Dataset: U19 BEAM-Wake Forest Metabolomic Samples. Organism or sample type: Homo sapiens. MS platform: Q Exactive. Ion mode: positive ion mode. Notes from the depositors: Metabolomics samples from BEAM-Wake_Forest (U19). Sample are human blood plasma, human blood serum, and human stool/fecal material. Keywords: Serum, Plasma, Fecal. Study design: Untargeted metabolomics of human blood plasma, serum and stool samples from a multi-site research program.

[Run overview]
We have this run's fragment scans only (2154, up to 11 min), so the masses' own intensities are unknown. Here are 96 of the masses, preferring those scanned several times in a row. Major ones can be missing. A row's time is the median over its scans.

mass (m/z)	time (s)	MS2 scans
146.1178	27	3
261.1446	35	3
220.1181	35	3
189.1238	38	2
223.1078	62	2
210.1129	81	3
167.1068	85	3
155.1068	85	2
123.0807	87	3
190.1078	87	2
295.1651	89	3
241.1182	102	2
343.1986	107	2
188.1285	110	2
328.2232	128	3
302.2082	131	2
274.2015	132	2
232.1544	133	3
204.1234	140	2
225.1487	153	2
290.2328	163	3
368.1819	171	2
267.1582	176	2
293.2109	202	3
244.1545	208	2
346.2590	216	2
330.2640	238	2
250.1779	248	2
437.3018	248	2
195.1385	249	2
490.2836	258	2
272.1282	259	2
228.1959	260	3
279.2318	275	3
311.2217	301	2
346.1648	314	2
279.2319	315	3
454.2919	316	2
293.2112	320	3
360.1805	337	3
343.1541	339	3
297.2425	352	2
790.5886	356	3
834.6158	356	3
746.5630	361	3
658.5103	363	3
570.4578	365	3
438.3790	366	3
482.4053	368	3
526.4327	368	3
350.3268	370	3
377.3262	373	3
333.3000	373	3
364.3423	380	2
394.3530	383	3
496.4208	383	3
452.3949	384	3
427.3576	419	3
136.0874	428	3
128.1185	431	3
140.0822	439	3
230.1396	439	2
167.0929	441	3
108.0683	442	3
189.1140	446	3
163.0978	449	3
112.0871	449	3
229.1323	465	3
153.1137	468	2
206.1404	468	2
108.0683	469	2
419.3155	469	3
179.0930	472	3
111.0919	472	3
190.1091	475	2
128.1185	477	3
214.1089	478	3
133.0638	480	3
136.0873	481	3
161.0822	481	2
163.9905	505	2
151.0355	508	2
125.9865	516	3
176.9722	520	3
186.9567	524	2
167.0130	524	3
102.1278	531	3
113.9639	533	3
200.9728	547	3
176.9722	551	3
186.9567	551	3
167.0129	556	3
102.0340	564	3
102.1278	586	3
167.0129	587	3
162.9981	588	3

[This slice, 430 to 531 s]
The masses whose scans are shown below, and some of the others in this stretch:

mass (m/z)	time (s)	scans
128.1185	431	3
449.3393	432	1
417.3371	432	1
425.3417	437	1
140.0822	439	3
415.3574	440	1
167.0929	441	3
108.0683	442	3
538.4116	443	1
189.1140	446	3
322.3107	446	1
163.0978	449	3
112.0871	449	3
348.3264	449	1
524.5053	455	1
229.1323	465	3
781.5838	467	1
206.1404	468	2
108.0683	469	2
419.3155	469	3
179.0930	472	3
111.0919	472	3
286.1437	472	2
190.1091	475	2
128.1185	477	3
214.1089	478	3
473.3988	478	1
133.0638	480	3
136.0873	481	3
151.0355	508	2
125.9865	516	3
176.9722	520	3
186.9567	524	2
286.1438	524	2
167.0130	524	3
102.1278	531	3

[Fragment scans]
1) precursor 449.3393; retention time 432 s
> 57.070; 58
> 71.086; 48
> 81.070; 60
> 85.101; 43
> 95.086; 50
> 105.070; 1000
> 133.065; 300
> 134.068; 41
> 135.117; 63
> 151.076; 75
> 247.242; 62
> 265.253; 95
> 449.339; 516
C29H46NaO2+; most likely C29H46O2 as [M+Na]+. No structure assigned. (p = 0.91). Class: Steroids and steroid derivatives. This ion alone may not settle the call.
Assigned peaks:
- 57.070 C4H9+
- 71.086 C5H11+
- 81.070 C6H9+
- 85.101 C6H13+
- 95.086 C7H11+
- 105.070 C8H9+
- 133.065 C9H9O+
- 135.117 C10H15+
- 151.076 C9H11O2+
- 247.242 C18H31+
- 265.253 C18H33O+
- 449.339 precursor

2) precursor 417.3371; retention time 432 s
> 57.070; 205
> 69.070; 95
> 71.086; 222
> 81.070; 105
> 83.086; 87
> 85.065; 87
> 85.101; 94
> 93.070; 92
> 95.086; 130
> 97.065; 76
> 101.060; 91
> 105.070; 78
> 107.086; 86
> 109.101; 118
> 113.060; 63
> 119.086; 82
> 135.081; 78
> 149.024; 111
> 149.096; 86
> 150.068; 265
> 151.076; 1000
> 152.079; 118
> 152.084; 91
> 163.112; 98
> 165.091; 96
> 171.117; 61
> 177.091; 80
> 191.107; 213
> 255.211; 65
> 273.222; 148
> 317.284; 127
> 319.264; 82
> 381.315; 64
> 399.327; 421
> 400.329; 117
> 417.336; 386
Best ion formula, uncertain: C27H45O3+. (p = 0.82).
Assigned peaks:
- 57.070 C4H9+
- 69.070 C5H9+
- 71.086 C5H11+
- 81.070 C6H9+
- 83.086 C6H11+
- 85.065 C5H9O+
- 85.101 C6H13+
- 93.070 C7H9+
- 95.086 C7H11+
- 97.065 C6H9O+
- 101.060 C5H9O2+
- 105.070 C8H9+
- 107.086 C8H11+
- 109.101 C8H13+
- 113.060 C6H9O2+
- 119.086 C9H11+
- 135.081 C9H11O+
- 149.024 C8H5O3+
- 149.096 C10H13O+
- 150.068 C9H10O2+•
- 151.076 C9H11O2+
- 163.112 C11H15O+
- 165.091 C10H13O2+
- 171.117 C13H15+
- 177.091 C11H13O2+
- 191.107 C12H15O2+
- 255.211 C19H27+
- 273.222 C19H29O+
- 317.284 C22H37O+
- 319.264 C21H35O2+
- 381.315 C27H41O+
- 399.327 C27H43O2+
- 417.336 precursor

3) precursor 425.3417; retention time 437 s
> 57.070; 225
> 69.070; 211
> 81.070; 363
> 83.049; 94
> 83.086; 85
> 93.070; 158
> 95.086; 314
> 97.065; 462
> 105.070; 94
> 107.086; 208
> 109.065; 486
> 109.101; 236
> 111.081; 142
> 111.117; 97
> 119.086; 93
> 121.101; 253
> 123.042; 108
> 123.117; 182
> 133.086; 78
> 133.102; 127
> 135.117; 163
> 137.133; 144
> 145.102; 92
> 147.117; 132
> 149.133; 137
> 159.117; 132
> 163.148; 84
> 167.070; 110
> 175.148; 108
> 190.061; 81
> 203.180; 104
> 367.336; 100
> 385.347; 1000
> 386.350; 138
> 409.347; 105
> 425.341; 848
C29H45O2+; most likely C29H44O2 as [M+H]+. No structure assigned. (p = 0.74). Class: Steroids and steroid derivatives.
Assigned peaks:
- 57.070 C4H9+
- 69.070 C5H9+
- 81.070 C6H9+
- 83.049 C5H7O+
- 83.086 C6H11+
- 93.070 C7H9+
- 95.086 C7H11+
- 97.065 C6H9O+
- 105.070 C8H9+
- 107.086 C8H11+
- 109.065 C7H9O+
- 109.101 C8H13+
- 111.081 C7H11O+
- 111.117 C8H15+
- 119.086 C9H11+
- 121.101 C9H13+
- 123.117 C9H15+
- 133.102 C10H13+
- 135.117 C10H15+
- 137.133 C10H17+
- 145.102 C11H13+
- 147.117 C11H15+
- 149.133 C11H17+
- 159.117 C12H15+
- 163.148 C12H19+
- 175.148 C13H19+
- 203.180 C15H23+
- 367.336 C27H43+
- 425.341 precursor

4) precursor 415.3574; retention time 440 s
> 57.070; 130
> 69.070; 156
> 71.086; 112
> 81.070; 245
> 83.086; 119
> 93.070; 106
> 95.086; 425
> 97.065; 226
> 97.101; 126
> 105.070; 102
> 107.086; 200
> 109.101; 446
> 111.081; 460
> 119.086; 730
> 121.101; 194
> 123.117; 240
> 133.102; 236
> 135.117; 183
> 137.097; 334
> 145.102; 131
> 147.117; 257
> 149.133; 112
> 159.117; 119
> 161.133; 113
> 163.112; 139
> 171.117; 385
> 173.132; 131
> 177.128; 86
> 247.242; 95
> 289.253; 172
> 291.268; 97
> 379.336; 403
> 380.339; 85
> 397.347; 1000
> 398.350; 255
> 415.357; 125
Composition C28H47O2+; not identified further. (p = 1.00). Class: Steroids and steroid derivatives.
Assigned peaks:
- 57.070 C4H9+
- 69.070 C5H9+
- 71.086 C5H11+
- 81.070 C6H9+
- 83.086 C6H11+
- 93.070 C7H9+
- 95.086 C7H11+
- 97.065 C6H9O+
- 97.101 C7H13+
- 105.070 C8H9+
- 107.086 C8H11+
- 109.101 C8H13+
- 111.081 C7H11O+
- 119.086 C9H11+
- 121.101 C9H13+
- 123.117 C9H15+
- 133.102 C10H13+
- 135.117 C10H15+
- 137.097 C9H13O+
- 145.102 C11H13+
- 147.117 C11H15+
- 149.133 C11H17+
- 159.117 C12H15+
- 161.133 C12H17+
- 163.112 C11H15O+
- 171.117 C13H15+
- 173.132 C13H17+
- 177.128 C12H17O+
- 247.242 C18H31+
- 289.253 C20H33O+
- 291.268 C20H35O+
- 379.336 C28H43+
- 397.347 C28H45O+
- 415.357 precursor

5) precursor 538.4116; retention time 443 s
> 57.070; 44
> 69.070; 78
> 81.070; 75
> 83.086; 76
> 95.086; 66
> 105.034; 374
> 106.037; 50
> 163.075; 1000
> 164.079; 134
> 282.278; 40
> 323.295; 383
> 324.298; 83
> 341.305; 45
By mass alone: 95.086 C7H11+, 83.086 C6H11+, 81.070 C6H9+, 69.070 C5H9+. Tentative formulas, best first: C31H56NO6+ 0.30.

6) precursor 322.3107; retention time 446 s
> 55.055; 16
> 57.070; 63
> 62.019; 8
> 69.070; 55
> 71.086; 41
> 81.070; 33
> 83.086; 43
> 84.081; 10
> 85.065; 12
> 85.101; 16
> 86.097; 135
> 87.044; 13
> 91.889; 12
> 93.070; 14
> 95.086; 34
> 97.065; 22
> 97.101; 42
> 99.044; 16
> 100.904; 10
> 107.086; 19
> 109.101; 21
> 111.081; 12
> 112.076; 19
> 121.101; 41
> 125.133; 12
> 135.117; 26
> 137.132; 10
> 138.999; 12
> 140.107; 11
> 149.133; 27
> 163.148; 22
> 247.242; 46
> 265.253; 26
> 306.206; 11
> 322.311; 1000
C21H40NO+; most likely C21H39NO as [M+H]+. No structure assigned. (p = 0.76).
Assigned peaks:
- 55.055 C4H7+
- 57.070 C4H9+
- 69.070 C5H9+
- 71.086 C5H11+
- 81.070 C6H9+
- 83.086 C6H11+
- 84.081 C5H10N+
- 85.065 C5H9O+
- 85.101 C6H13+
- 86.097 C5H12N+
- 93.070 C7H9+
- 95.086 C7H11+
- 97.065 C6H9O+
- 97.101 C7H13+
- 107.086 C8H11+
- 109.101 C8H13+
- 111.081 C7H11O+
- 112.076 C6H10NO+
- 121.101 C9H13+
- 125.133 C9H17+
- 135.117 C10H15+
- 137.132 C10H17+
- 140.107 C8H14NO+
- 149.133 C11H17+
- 163.148 C12H19+
- 247.242 C18H31+
- 265.253 C18H33O+
- 322.311 precursor

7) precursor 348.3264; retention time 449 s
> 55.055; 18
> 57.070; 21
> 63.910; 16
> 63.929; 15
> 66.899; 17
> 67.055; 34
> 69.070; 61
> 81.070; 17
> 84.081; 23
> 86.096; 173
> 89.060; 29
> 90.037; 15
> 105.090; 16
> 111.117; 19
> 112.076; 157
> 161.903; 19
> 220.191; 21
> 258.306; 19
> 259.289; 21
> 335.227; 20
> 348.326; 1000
Composition C23H42NO+; not identified further. (p = 1.00).
Assigned peaks:
- 55.055 C4H7+
- 57.070 C4H9+
- 67.055 C5H7+
- 69.070 C5H9+
- 81.070 C6H9+
- 84.081 C5H10N+
- 86.096 C5H12N+
- 111.117 C8H15+
- 112.076 C6H10NO+
- 348.326 precursor

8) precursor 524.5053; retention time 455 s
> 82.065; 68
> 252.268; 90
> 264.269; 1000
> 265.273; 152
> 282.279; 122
Level 3: Cer 18:1;O2/15:0 | C33H65NO3 | [M+H]+.
Assigned peaks:
- 82.065 C5H8N+
- 252.268 C17H34N+
- 264.269 C18H34N+
- 282.279 C18H36NO+

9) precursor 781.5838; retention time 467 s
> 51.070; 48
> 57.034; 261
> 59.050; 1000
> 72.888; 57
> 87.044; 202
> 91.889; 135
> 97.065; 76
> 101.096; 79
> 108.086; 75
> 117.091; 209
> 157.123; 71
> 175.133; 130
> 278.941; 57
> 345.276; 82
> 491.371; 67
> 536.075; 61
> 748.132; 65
By mass alone: 157.123 C9H17O2+, 117.091 C6H13O2+, 101.096 C6H13O+, 97.065 C6H9O+, 87.044 C4H7O2+, 59.050 C3H7O+, 57.034 C3H5O+.

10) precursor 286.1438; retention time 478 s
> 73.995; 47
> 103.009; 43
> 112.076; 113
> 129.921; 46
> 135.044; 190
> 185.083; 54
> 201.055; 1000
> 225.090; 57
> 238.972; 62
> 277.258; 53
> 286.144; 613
[M+H]+ of C17H19NO3, probably Piperine, O=C(C=CC=Cc1ccc2c(c1)OCO2)N1CCCCC1. (p = 0.88). Class: Benzodioxoles.
Ranked candidates for C17H19NO3 [M+H]+:
- Piperine, O=C(C=CC=Cc1ccc2c(c1)OCO2)N1CCCCC1, p=88%
- none of these, p=12%
Assigned peaks:
- 112.076 C6H10NO+ (*C(=O)N1CCCCC1)
- 135.044 C8H7O2+
- 201.055 C12H9O3+ (*C(=O)C=CC=Cc1ccc2c(c1)OCO2)
- 225.090 C15H13O2+
- 286.144 precursor

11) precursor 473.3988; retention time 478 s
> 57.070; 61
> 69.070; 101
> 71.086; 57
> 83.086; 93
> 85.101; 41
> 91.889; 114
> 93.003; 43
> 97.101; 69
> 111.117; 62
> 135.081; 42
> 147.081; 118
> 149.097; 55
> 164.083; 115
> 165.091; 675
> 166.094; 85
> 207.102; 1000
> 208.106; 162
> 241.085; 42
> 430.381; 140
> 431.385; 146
[M+H]+, C31H52O3, CC(=O)Oc1c(C)c(C)c2c(c1C)CCC(C)(CCCC(C)CCCC(C)CCCC(C)C)O2, alpha-TOCHOPHERYL ACETATE [level 2] Chain, branch and double-bond positions are not determined. Class: Lipids and lipid-like molecules > Prenol lipids.
Assigned peaks:
- 57.070 C4H9+
- 69.070 C5H9+
- 71.086 C5H11+
- 83.086 C6H11+
- 85.101 C6H13+
- 97.101 C7H13+
- 111.117 C8H15+
- 135.081 C9H11O+
- 147.081 C10H11O+
- 149.097 C10H13O+
- 165.091 C10H13O2+
- 207.102 C12H15O3+

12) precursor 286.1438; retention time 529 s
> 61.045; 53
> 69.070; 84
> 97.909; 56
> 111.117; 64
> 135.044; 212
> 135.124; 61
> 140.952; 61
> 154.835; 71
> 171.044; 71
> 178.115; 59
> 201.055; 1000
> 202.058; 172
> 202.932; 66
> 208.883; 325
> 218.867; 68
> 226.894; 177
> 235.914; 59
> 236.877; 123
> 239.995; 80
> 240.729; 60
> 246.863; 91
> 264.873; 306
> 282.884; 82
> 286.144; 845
Composition C17H20NO3+; not identified further. (p = 1.00). Class: Benzodioxoles.
Assigned peaks:
- 69.070 C5H9+
- 111.117 C8H15+
- 135.044 C8H7O2+
- 171.044 C11H7O2+
- 201.055 C12H9O3+
- 286.144 precursor

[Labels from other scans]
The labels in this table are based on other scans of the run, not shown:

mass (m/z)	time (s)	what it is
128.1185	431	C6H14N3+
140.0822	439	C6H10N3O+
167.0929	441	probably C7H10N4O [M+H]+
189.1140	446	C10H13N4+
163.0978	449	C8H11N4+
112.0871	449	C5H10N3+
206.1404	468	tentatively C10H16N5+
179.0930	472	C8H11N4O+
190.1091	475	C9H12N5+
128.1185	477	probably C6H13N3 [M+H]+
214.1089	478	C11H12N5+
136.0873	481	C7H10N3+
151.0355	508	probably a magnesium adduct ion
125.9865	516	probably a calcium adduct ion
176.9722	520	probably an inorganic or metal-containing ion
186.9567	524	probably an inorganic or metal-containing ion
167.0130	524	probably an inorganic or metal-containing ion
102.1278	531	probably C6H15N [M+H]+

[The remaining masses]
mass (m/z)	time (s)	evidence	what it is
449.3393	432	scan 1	probably C29H46O2 [M+Na]+
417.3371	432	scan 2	tentatively C27H45O3+
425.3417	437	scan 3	probably C29H44O2 [M+H]+
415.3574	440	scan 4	C28H47O2+
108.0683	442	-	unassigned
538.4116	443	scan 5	unassigned
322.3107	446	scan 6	probably C21H39NO [M+H]+
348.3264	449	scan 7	C23H42NO+
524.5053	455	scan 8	Cer 18:1;O2/15:0, C33H65NO3 [M+H]+
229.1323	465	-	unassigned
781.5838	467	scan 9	unassigned
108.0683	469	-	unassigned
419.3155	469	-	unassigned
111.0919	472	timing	probably [M+H-NH3]+ of the molecule that gives 128.1185 (C6H13N3)
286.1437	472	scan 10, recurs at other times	likely Piperine, C17H19NO3 [M+H]+ (perhaps background, or a peak's tail)
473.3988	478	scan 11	putatively alpha-TOCHOPHERYL ACETATE or an isomer, C31H52O3 [M+H]+
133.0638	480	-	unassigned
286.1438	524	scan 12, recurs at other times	C17H20NO3+ (perhaps background, or a peak's tail)

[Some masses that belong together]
- At 477 s, 2 masses probably come from one molecule, C6H13N3: 128.1185 [M+H]+ and 111.0919 [M+H-NH3]+.